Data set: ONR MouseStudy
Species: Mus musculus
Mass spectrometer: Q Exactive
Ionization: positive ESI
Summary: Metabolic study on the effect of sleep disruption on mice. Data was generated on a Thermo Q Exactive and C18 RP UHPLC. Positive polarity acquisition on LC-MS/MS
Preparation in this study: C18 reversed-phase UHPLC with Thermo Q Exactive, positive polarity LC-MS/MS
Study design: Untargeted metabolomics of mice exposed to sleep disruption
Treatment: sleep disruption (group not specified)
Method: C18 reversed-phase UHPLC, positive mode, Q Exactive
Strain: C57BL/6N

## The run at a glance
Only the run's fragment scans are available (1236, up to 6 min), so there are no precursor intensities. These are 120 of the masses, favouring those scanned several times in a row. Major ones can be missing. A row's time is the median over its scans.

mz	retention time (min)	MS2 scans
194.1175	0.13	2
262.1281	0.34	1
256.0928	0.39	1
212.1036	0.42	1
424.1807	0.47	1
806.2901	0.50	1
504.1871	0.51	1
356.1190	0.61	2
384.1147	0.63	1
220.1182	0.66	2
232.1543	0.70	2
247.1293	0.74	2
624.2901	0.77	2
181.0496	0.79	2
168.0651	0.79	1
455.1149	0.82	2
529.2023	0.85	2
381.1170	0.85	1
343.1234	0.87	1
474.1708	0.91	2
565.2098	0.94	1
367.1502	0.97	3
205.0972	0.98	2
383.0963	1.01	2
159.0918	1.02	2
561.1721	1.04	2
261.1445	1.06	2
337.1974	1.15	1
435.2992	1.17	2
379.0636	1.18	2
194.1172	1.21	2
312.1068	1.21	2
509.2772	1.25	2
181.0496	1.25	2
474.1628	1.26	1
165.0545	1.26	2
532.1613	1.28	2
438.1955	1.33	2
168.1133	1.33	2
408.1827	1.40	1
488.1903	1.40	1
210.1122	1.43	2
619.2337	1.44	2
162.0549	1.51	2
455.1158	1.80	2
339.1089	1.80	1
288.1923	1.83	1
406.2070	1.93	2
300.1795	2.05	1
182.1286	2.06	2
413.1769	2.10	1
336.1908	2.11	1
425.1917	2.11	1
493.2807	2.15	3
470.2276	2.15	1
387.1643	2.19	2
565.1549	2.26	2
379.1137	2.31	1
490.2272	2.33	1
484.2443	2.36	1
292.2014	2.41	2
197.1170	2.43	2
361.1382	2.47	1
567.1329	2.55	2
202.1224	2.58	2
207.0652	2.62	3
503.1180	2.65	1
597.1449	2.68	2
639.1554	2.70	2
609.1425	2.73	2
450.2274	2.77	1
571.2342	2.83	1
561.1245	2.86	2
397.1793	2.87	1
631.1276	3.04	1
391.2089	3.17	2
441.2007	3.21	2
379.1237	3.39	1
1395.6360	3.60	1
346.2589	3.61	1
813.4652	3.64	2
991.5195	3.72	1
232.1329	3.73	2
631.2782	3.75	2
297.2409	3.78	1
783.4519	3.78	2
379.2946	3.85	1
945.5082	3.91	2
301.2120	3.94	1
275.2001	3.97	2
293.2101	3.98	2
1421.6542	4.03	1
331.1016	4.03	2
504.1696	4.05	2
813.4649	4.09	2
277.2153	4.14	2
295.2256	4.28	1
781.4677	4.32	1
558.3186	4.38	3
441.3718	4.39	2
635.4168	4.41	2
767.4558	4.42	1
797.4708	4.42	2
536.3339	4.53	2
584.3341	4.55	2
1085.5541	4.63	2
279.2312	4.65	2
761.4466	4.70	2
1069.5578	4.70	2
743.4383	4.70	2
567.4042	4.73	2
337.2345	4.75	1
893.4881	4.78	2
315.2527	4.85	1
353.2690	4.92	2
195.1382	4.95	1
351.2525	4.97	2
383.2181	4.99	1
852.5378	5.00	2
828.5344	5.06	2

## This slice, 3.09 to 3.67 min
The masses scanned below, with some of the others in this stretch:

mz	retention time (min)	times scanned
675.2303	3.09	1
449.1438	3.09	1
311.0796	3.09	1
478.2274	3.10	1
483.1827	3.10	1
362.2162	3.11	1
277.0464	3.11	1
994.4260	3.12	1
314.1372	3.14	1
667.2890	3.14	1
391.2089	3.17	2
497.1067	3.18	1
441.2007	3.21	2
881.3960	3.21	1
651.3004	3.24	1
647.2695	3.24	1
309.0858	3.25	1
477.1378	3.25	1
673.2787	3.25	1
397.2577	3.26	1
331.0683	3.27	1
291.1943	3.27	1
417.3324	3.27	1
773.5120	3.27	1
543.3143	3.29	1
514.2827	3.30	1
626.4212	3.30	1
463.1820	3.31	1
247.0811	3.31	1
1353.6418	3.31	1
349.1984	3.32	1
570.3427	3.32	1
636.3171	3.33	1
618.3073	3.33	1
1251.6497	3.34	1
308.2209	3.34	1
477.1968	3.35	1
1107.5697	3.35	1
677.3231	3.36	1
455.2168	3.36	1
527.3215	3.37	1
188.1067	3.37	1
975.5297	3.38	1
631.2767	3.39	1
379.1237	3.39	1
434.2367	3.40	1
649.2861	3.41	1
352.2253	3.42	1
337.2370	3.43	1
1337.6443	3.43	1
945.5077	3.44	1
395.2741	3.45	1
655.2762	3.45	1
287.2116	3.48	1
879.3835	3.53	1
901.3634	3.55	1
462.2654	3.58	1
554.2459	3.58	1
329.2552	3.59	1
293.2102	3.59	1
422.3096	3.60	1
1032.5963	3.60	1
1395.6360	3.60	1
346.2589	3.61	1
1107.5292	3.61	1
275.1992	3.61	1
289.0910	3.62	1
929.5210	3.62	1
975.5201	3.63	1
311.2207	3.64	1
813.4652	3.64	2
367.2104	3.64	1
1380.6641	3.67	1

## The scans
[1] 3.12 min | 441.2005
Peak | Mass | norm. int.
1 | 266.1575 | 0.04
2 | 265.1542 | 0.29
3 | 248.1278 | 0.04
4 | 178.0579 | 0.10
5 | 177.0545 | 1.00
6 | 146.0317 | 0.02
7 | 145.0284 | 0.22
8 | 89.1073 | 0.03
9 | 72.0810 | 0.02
Neutral formula C24H28N2O6 ([M+H]+); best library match Diferuloyl putrescine, SMILES COc1cc(C=CC(=O)NCCCCNC(=O)C=Cc2ccc(O)c(OC)c2)ccc1O. Regioisomers cannot be ruled out by MS2.
Assigned peaks: 145.0284: C9H5O2+; 177.0545: C10H9O3+ feruloyl acylium; 248.1278: C14H18NO3+; 265.1542: C14H21N2O3+

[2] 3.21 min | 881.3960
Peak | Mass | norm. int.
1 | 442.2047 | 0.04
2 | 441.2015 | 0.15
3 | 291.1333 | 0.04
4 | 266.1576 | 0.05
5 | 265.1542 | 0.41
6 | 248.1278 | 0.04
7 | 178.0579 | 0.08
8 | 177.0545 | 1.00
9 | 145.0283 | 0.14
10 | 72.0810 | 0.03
Comes out with scan 1, and together they fit one molecule, C24H28N2O6, as [M+H]+ there and [2M+H]+ here. That would make the ion C48H57N4O12+.
Assigned peaks: 145.0283: C9H5O2+; 177.0545: C10H9O3+; 248.1278: C14H18NO3+; 265.1542: C14H21N2O3+; 291.1333: C15H19N2O4+; 441.2015: C24H29N2O6+

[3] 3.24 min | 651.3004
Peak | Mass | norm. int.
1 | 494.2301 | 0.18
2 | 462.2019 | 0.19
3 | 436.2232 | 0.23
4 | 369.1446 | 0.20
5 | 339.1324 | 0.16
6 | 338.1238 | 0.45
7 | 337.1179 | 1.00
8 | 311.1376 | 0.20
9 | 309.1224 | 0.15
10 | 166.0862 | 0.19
Best ion formula, uncertain: C34H43N4O9+. This ion alone may not settle the call. (p = 0.53).
Assigned peaks: 166.0862: C9H12NO2+; 309.1224: C18H17N2O3+; 311.1376: C18H19N2O3+; 337.1179: C19H17N2O4+; 339.1324: C19H19N2O4+; 369.1446: C20H21N2O5+; 436.2232: C25H30N3O4+; 462.2019: C26H28N3O5+

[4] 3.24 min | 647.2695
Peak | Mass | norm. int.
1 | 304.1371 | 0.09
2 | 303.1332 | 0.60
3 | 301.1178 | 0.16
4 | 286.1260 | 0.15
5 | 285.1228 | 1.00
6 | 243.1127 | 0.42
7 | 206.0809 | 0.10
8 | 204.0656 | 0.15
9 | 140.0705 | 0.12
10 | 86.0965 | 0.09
Best ion formula, uncertain: C34H39N4O9+. This ion alone may not settle the call. (p = 0.53).
Assigned peaks: 86.0965: C5H12N+; 140.0705: C7H10NO2+; 204.0656: C11H10NO3+; 206.0809: C11H12NO3+; 243.1127: C14H15N2O2+; 285.1228: C16H17N2O3+; 301.1178: C16H17N2O4+; 303.1332: C16H19N2O4+

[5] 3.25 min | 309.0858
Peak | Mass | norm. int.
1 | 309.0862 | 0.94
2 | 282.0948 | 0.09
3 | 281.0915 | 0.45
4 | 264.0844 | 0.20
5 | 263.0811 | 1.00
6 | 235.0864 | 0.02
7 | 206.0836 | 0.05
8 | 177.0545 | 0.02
[M+H]+ of C17H12N2O4, probably Flazin, O=C(O)c1cc2c([nH]c3ccccc32)c(-c2ccc(CO)o2)n1. (p = 0.75).
Assigned peaks: 263.0811: C16H11N2O2+ loss of CH2O2; 281.0915: C16H13N2O3+ loss of CO; 309.0862: C17H13N2O4+ (precursor)
Structure candidates for C17H12N2O4 [M+H]+, most likely first: Flazin, O=C(O)c1cc2c([nH]c3ccccc32)c(-c2ccc(CO)o2)n1, p=0.75; other, p=0.25

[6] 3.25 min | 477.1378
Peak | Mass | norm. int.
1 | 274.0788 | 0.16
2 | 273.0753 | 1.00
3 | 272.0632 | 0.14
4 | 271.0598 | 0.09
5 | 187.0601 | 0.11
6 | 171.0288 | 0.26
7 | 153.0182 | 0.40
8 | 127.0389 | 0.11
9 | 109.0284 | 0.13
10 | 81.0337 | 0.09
[M+H]+ of C23H24O11; a weak lead is CC(=O)OCC1OC(Oc2cc(O)c3c(c2)OC(c2ccc(O)cc2)CC3=O)C(O)C(O)C1O or something close to it. (p = 0.52).
Assigned peaks: 81.0337: C5H5O+; 109.0284: C6H5O2+; 127.0389: C6H7O3+; 153.0182: C7H5O4+; 171.0288: C7H7O5+; 187.0601: C8H11O5+; 271.0598: C15H11O5+; 273.0753: C15H13O5+
Structure candidates for C23H24O11 [M+H]+, most likely first: CC(=O)OCC1OC(Oc2cc(O)c3c(c2)OC(c2ccc(O)cc2)CC3=O)C(O)C(O)C1O, p=0.11; other, p=0.89

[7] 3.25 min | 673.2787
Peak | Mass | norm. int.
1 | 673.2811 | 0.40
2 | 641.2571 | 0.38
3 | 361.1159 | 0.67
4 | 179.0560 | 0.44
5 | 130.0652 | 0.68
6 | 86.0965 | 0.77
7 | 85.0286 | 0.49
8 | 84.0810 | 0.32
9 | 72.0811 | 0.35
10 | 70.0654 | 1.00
By mass alone: 130.0652 C9H8N+, 86.0965 C5H12N+, 85.0286 C4H5O2+, 84.0810 C5H10N+, 72.0811 C4H10N+, 70.0654 C4H8N+. Possible markers: 130.0652 (indole methylene), 84.0810 (lysine or pipecolate immonium), 70.0654 (proline immonium).

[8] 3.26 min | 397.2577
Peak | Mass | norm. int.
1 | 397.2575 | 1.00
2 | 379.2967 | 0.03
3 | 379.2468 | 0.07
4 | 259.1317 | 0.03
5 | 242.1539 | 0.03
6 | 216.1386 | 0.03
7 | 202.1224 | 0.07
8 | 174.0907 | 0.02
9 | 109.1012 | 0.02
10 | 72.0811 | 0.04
Precursor loses H2O to 379.2468. By mass alone: 109.1012 C8H13+, 72.0811 C4H10N+.

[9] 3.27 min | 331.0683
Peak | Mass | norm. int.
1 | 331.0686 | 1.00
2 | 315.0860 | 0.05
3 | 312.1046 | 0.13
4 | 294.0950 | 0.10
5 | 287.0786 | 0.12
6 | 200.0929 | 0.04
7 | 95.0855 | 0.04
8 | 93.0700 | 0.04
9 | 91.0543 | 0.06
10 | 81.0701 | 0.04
Elutes with scan 5, and the two masses fit one molecule, C17H12N2O4, as [M+H]+ there and [M+Na]+ here. So this ion is probably C17H12N2NaO4+.

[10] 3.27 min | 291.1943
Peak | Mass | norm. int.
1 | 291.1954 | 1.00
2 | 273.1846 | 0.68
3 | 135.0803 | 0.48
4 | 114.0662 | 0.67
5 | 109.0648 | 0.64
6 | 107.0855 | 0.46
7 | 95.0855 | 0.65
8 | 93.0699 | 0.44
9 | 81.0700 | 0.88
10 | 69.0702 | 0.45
Ion formula C18H27O3+; adduct and structure open. (p = 0.99).
Assigned peaks: 69.0702: C5H9+; 81.0700: C6H9+; 93.0699: C7H9+; 95.0855: C7H11+; 107.0855: C8H11+; 109.0648: C7H9O+; 135.0803: C9H11O+; 273.1846: C18H25O2+ loss of H2O; 291.1954: C18H27O3+ (precursor)

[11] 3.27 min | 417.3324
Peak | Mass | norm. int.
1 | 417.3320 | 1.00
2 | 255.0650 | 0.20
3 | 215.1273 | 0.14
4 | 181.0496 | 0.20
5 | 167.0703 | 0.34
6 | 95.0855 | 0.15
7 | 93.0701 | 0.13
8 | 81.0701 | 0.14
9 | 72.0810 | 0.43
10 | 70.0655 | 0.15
Ion formula C22H45N2O5+; adduct and structure open. A better scan would help confirm this. (p = 0.93).
Assigned peaks: 70.0655: C4H8N+; 72.0810: C4H10N+; 81.0701: C6H9+; 93.0701: C7H9+; 95.0855: C7H11+; 167.0703: C9H11O3+; 181.0496: C9H9O4+; 215.1273: C11H19O4+; 417.3320: C22H45N2O5+ (precursor)

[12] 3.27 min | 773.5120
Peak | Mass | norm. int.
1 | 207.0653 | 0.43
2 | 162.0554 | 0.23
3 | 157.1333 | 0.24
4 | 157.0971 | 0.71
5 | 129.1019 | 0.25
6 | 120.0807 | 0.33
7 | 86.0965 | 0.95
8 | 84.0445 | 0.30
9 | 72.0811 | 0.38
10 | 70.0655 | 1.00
By mass alone: 120.0807 C8H10N+, 86.0965 C5H12N+, 84.0445 C4H6NO+, 72.0811 C4H10N+, 70.0655 C4H8N+. Possible markers: 120.0807 (phenylalanine immonium), 86.0965 (leucine or isoleucine immonium), 84.0445 (glutamate or glutamine fragment).

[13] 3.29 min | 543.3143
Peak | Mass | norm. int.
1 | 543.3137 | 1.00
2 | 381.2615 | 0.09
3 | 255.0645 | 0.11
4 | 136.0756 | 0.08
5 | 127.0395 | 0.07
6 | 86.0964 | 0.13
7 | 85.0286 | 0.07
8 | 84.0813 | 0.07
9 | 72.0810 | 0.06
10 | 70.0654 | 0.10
Precursor loses C6H10O5 to 381.2615. By mass alone: 127.0395 C6H7O3+, 86.0964 C5H12N+, 85.0286 C4H5O2+, 84.0813 C5H10N+, 72.0810 C4H10N+, 70.0654 C4H8N+. Possible markers: 84.0813 (lysine or pipecolate immonium), 70.0654 (proline immonium).

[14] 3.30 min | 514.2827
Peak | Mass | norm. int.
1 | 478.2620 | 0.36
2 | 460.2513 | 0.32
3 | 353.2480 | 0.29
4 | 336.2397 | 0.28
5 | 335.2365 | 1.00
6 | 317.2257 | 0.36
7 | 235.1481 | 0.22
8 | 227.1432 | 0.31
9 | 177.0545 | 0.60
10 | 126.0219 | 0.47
Likely formula C26H43NO7S ([M+H]+, ion C26H44NO7S+). (p = 0.84).
Assigned peaks: 126.0219: C2H8NO3S+; 177.0545: C10H9O3+; 227.1432: C16H19O+; 235.1481: C18H19+; 317.2257: C24H29+; 335.2365: C24H31O+; 353.2480: C24H33O2+; 460.2513: C26H38NO4S+ loss of 3 H2O; 478.2620: C26H40NO5S+ loss of 2 H2O
Structure candidates for C26H43NO7S [M+H]+, most likely first: 7-oxo-taurodeoxycholate, CC(CCC(=O)NCCS(=O)(=O)O)C1CCC2C3C(=O)CC4CC(O)CCC4(C)C3CC(O)C12C, p=0.41; CC(CCC(=O)NCCS(=O)(=O)O)C1CCC23C4C(CC(O)C12C)C1(C)CCC(O)CC1CC43O, p=0.03; other, p=0.56

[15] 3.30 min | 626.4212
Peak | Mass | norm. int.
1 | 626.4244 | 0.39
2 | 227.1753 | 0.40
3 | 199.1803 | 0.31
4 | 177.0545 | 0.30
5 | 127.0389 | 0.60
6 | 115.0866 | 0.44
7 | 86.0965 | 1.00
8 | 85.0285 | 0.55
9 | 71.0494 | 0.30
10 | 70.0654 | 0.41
Best ion formula, uncertain: C30H56N7O7+. A better scan would help confirm this. (p = 0.70).
Assigned peaks: 70.0654: C4H8N+; 71.0494: C4H7O+; 85.0285: C4H5O2+; 86.0965: C5H12N+; 115.0866: C5H11N2O+; 127.0389: C6H7O3+; 177.0545: C10H9O3+; 199.1803: C11H23N2O+; 227.1753: C12H23N2O2+; 626.4244: C30H56N7O7+ (precursor)

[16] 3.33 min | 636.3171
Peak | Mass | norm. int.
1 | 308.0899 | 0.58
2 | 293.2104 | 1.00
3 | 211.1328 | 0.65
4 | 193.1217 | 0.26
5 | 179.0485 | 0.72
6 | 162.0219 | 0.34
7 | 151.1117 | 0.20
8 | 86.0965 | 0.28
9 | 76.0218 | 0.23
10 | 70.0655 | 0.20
By mass alone: 86.0965 C5H12N+, 70.0655 C4H8N+. Possible markers: 70.0655 (proline immonium).

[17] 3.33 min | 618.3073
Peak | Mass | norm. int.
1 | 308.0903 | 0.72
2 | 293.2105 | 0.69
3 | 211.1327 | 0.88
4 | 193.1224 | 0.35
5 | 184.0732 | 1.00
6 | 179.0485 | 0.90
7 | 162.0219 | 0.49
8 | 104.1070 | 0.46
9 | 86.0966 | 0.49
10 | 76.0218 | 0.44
By mass alone: 104.1070 C5H14NO+, 86.0966 C5H12N+. Possible markers: 104.1070 (choline). Tentative formulas, best first: C33H48NO8S+, score 0.20.

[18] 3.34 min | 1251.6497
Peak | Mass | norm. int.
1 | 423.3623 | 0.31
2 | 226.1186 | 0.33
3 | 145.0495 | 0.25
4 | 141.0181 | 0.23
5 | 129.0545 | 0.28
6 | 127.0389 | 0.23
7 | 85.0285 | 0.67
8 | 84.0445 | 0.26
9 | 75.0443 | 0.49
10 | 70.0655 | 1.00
By mass alone: 85.0285 C4H5O2+, 84.0445 C4H6NO+, 75.0443 C3H7O2+, 70.0655 C4H8N+. Possible markers: 84.0445 (glutamate or glutamine fragment), 70.0655 (proline immonium).

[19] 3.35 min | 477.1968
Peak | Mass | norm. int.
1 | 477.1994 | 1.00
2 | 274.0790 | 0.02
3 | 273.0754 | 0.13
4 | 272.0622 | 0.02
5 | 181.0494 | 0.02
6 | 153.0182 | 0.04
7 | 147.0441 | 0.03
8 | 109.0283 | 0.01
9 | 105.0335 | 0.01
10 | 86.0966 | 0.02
Likely formula C25H30N2O6 ([M+Na]+, ion C25H30N2NaO6+). (p = 0.82). Likely class: Cinnamic acids and derivatives. This ion alone may not settle the call.
Assigned peaks: 86.0966: C5H12N+; 105.0335: C7H5O+; 109.0283: C6H5O2+; 147.0441: C9H7O2+; 153.0182: C7H5O4+; 181.0494: C9H9O4+; 273.0754: C15H13O5+; 477.1994: C25H30N2NaO6+ (precursor)

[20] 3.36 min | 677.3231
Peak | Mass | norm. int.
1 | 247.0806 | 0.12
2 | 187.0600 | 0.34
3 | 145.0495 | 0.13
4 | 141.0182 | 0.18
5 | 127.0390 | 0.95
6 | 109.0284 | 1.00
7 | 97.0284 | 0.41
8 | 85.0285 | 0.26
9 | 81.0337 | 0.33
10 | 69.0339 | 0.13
By mass alone: 85.0285 C4H5O2+, 81.0337 C5H5O+, 69.0339 C4H5O+. Tentative formulas, best first: C29H49N4O14+, score 0.08.

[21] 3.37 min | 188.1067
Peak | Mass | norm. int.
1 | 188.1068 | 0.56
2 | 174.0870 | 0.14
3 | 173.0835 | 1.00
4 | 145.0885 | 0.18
Ion formula C12H14NO+; adduct and structure open. (p = 0.99).
Assigned peaks: 145.0885: C10H11N+•; 173.0835: C11H11NO+•; 188.1068: C12H14NO+ (precursor)

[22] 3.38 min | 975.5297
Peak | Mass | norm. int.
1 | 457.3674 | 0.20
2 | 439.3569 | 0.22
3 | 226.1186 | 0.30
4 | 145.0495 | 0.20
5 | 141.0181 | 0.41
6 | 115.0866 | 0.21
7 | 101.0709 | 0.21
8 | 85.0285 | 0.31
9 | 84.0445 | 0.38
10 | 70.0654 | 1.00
By mass alone: 115.0866 C5H11N2O+, 101.0709 C4H9N2O+, 85.0285 C4H5O2+, 84.0445 C4H6NO+, 70.0654 C4H8N+. Possible markers: 84.0445 (glutamate or glutamine fragment), 70.0654 (proline immonium).

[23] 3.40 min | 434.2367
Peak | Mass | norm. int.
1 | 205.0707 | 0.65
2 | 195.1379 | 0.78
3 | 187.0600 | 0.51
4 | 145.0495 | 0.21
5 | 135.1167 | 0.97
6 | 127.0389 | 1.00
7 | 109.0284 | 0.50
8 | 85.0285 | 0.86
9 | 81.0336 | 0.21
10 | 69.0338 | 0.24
Likely formula C20H32O9 ([M+NH4]+, ion C20H36NO9+). (p = 1.00).
Assigned peaks: 69.0338: C4H5O+; 81.0336: C5H5O+; 85.0285: C4H5O2+; 109.0284: C6H5O2+; 127.0389: C6H7O3+; 135.1167: C10H15+; 145.0495: C6H9O4+; 187.0600: C8H11O5+; 195.1379: C12H19O2+; 205.0707: C8H13O6+

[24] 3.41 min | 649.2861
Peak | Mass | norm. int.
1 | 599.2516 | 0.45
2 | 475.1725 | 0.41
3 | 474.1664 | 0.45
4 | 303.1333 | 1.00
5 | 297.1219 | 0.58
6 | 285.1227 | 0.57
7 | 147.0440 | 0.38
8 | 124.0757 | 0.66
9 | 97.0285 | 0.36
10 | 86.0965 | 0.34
Ion formula C34H41N4O9+; adduct and structure open. This ion alone may not settle the call. (p = 0.90).
Assigned peaks: 86.0965: C5H12N+; 97.0285: C5H5O2+; 124.0757: C7H10NO+; 147.0440: C9H7O2+; 285.1227: C16H17N2O3+; 297.1219: C17H17N2O3+; 303.1333: C16H19N2O4+; 474.1664: C26H24N3O6+; 599.2516: C33H35N4O7+

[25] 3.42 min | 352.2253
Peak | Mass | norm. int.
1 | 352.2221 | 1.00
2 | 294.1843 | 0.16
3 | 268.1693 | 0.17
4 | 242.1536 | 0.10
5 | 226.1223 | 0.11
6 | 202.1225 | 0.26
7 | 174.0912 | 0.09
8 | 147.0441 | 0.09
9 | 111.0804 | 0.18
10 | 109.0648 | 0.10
Tentative formulas, best first: C23H30NO2+, score 0.25.

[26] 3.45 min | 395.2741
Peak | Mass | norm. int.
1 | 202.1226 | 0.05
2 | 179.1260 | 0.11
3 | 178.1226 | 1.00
Tentative formulas, best first: C18H39N2O7+, score 0.14.

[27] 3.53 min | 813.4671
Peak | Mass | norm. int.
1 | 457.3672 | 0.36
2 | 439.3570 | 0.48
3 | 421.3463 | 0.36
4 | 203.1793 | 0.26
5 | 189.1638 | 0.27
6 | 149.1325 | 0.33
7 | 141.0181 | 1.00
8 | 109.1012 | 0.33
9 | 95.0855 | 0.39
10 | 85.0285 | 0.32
By mass alone: 149.1325 C11H17+, 109.1012 C8H13+, 95.0855 C7H11+, 85.0285 C4H5O2+.

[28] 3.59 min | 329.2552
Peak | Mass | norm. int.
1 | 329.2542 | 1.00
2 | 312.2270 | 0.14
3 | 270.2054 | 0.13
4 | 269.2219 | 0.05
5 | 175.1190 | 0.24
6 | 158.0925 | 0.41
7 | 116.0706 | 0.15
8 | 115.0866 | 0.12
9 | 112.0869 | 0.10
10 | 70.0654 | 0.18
[M+H]+ of C10:0 N-Acyl Arginine (C16H32N4O3); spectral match. C(CNC(=N)N)CC(NC(=O)CCCCCCCCC)C(=O)O.
Assigned peaks: 70.0654: C4H8N+; 112.0869: C5H10N3+; 115.0866: C5H11N2O+; 116.0706: C5H10NO2+; 158.0925: C6H12N3O2+; 175.1190: C6H15N4O2+; 269.2219: C15H29N2O2+ loss of CH4N2O; 270.2054: C15H28NO3+ loss of CH5N3; 312.2270: C16H30N3O3+ loss of NH3; 329.2542: C16H33N4O3+ (precursor)

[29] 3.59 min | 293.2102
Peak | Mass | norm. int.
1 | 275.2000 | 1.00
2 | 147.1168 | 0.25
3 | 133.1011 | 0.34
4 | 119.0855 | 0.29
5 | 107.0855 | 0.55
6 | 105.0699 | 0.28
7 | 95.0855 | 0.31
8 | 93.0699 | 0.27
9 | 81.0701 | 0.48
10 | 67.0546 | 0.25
Ion formula C18H29O3+; adduct and structure open. (p = 1.00).
Assigned peaks: 67.0546: C5H7+; 81.0701: C6H9+; 93.0699: C7H9+; 95.0855: C7H11+; 105.0699: C8H9+; 107.0855: C8H11+; 119.0855: C9H11+; 133.1011: C10H13+; 147.1168: C11H15+; 275.2000: C18H27O2+ loss of H2O

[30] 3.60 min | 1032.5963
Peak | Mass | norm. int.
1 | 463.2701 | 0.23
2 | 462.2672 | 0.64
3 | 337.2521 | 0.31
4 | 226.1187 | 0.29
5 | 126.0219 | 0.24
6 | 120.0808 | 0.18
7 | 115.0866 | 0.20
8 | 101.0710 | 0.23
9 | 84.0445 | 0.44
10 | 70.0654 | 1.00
Ion formula C52H91N2O14S2+; adduct and structure open. The selected precursor is its M+1 isotope peak. (p = 0.94)

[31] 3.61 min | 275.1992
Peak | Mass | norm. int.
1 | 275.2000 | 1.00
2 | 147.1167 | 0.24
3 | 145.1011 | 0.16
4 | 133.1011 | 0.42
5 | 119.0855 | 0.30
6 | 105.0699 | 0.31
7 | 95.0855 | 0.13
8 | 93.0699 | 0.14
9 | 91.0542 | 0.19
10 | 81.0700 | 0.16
Ion formula C18H27O2+; adduct and structure open. Possibly formed in the source. (p = 1.00).
Assigned peaks: 81.0700: C6H9+; 91.0542: C7H7+; 93.0699: C7H9+; 95.0855: C7H11+; 105.0699: C8H9+; 119.0855: C9H11+; 133.1011: C10H13+; 145.1011: C11H13+; 147.1167: C11H15+; 275.2000: C18H27O2+ (precursor)

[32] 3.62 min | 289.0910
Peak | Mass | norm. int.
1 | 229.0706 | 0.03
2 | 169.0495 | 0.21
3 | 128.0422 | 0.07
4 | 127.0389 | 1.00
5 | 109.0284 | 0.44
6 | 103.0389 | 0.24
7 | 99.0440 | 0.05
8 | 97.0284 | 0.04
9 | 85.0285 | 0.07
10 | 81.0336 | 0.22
Ion formula C12H17O8+; adduct and structure open. (p = 1.00).
Assigned peaks: 81.0336: C5H5O+; 85.0285: C4H5O2+; 99.0440: C5H7O2+; 103.0389: C4H7O3+; 109.0284: C6H5O2+; 127.0389: C6H7O3+; 169.0495: C8H9O4+

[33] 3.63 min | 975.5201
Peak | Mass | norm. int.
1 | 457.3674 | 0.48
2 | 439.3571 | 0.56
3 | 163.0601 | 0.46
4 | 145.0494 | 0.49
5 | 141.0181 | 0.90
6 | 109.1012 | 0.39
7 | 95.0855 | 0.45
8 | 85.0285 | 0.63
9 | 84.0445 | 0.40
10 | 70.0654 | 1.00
By mass alone: 109.1012 C8H13+, 95.0855 C7H11+, 85.0285 C4H5O2+, 84.0445 C4H6NO+, 70.0654 C4H8N+. Possible markers: 84.0445 (glutamate or glutamine fragment), 70.0654 (proline immonium).

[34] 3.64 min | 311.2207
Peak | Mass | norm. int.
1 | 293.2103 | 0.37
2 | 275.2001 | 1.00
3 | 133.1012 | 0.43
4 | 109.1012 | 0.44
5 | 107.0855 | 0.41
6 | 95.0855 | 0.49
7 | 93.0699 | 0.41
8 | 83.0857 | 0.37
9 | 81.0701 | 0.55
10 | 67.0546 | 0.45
Ion formula C18H31O4+; adduct and structure open. (p = 1.00).
Assigned peaks: 67.0546: C5H7+; 81.0701: C6H9+; 83.0857: C6H11+; 93.0699: C7H9+; 95.0855: C7H11+; 107.0855: C8H11+; 109.1012: C8H13+; 133.1012: C10H13+; 275.2001: C18H27O2+ loss of 2 H2O; 293.2103: C18H29O3+ loss of H2O

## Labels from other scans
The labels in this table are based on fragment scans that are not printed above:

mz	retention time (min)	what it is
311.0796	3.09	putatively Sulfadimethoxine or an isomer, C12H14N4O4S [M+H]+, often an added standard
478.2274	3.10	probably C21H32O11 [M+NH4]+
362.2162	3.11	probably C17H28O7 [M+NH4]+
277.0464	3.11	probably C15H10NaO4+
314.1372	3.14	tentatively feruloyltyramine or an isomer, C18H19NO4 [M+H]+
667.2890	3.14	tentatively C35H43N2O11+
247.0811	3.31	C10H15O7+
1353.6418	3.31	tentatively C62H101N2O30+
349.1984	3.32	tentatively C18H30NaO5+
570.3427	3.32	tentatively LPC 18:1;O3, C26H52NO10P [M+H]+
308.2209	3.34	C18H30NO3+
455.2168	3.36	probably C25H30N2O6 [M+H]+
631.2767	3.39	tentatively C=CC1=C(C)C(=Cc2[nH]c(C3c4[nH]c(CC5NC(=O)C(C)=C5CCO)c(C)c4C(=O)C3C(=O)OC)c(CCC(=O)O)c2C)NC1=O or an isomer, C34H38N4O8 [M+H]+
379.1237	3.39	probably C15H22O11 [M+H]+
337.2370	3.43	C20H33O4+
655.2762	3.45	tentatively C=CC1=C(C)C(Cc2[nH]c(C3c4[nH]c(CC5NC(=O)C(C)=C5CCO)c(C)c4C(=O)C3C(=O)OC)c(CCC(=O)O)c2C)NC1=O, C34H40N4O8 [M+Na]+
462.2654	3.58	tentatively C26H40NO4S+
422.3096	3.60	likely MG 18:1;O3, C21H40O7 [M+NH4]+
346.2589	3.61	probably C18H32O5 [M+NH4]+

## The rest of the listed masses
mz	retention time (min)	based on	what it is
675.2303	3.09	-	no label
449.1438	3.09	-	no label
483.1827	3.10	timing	probably [M+Na]+ of the molecule that gives 478.2274 (C21H32O11)
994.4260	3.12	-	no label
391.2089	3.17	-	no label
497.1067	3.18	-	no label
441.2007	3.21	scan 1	putatively Diferuloyl putrescine, C24H28N2O6 [M+H]+
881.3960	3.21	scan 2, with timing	probably [2M+H]+ of the molecule that gives 441.2007 (putatively Diferuloyl putrescine)
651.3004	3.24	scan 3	tentatively C34H43N4O9+
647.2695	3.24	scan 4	tentatively C34H39N4O9+
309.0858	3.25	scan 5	likely Flazin, C17H12N2O4 [M+H]+
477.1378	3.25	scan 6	tentatively CC(=O)OCC1OC(Oc2cc(O)c3c(c2)OC(c2ccc(O)cc2)CC3=O)C(O)C(O)C1O or an isomer, C23H24O11 [M+H]+
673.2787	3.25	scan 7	no label
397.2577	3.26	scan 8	no label
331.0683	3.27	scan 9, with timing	probably [M+Na]+ of the molecule that gives 309.0858 (likely Flazin)
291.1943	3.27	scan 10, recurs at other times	C18H27O3+ (perhaps background, or a peak's tail)
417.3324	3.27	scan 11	probably C22H45N2O5+
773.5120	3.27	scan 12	no label
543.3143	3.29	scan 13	no label
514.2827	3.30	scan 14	probably C26H43NO7S [M+H]+
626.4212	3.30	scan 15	tentatively C30H56N7O7+
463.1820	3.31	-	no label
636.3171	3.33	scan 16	no label
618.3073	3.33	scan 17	no label
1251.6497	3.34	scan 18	no label
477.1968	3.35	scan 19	probably C25H30N2O6 [M+Na]+
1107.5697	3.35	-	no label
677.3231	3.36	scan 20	no label
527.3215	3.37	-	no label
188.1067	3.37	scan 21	C12H14NO+
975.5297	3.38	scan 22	no label
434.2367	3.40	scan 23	probably C20H32O9 [M+NH4]+
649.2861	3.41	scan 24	probably C34H41N4O9+
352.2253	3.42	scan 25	no label
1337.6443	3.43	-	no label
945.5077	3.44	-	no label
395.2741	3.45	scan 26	no label
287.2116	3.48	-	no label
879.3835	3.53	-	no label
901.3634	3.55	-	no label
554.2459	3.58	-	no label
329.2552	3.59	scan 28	putatively C10:0 N-Acyl Arginine, C16H32N4O3 [M+H]+
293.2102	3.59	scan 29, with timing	probably [M+H-2H2O]+ of the molecule that gives 346.2589 (C18H32O5)
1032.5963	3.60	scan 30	perhaps an isotope peak of C52H91N2O14S2+
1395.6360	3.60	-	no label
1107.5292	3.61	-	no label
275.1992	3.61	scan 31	C18H27O2+
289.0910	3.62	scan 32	C12H17O8+
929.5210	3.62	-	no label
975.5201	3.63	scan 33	no label
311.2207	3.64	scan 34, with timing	probably [M+H-H2O]+ of the molecule that gives 346.2589 (C18H32O5)
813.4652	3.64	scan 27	no label
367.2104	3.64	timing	probably [M+K]+ of the molecule that gives 329.2552 (putatively C10:0 N-Acyl Arginine)
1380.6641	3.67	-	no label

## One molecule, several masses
- At 3.10 min, 2 masses probably come from one molecule, C21H32O11: 478.2274 [M+NH4]+ and 483.1827 [M+Na]+.
- At 3.21 min, 2 masses probably come from one molecule, putatively Diferuloyl putrescine (C24H28N2O6): 441.2007 [M+H]+ and 881.3960 [2M+H]+.
- At 3.25 min, 2 masses probably come from one molecule, likely Flazin (C17H12N2O4): 309.0858 [M+H]+ and 331.0683 [M+Na]+.
- At 3.59 min, 2 masses probably come from one molecule, putatively C10:0 N-Acyl Arginine (C16H32N4O3): 329.2552 [M+H]+ and 367.2104 [M+K]+.
- At 3.61 min, 3 masses probably come from one molecule, C18H32O5: 346.2589 [M+NH4]+, 311.2207 [M+H-H2O]+ and 293.2102 [M+H-2H2O]+.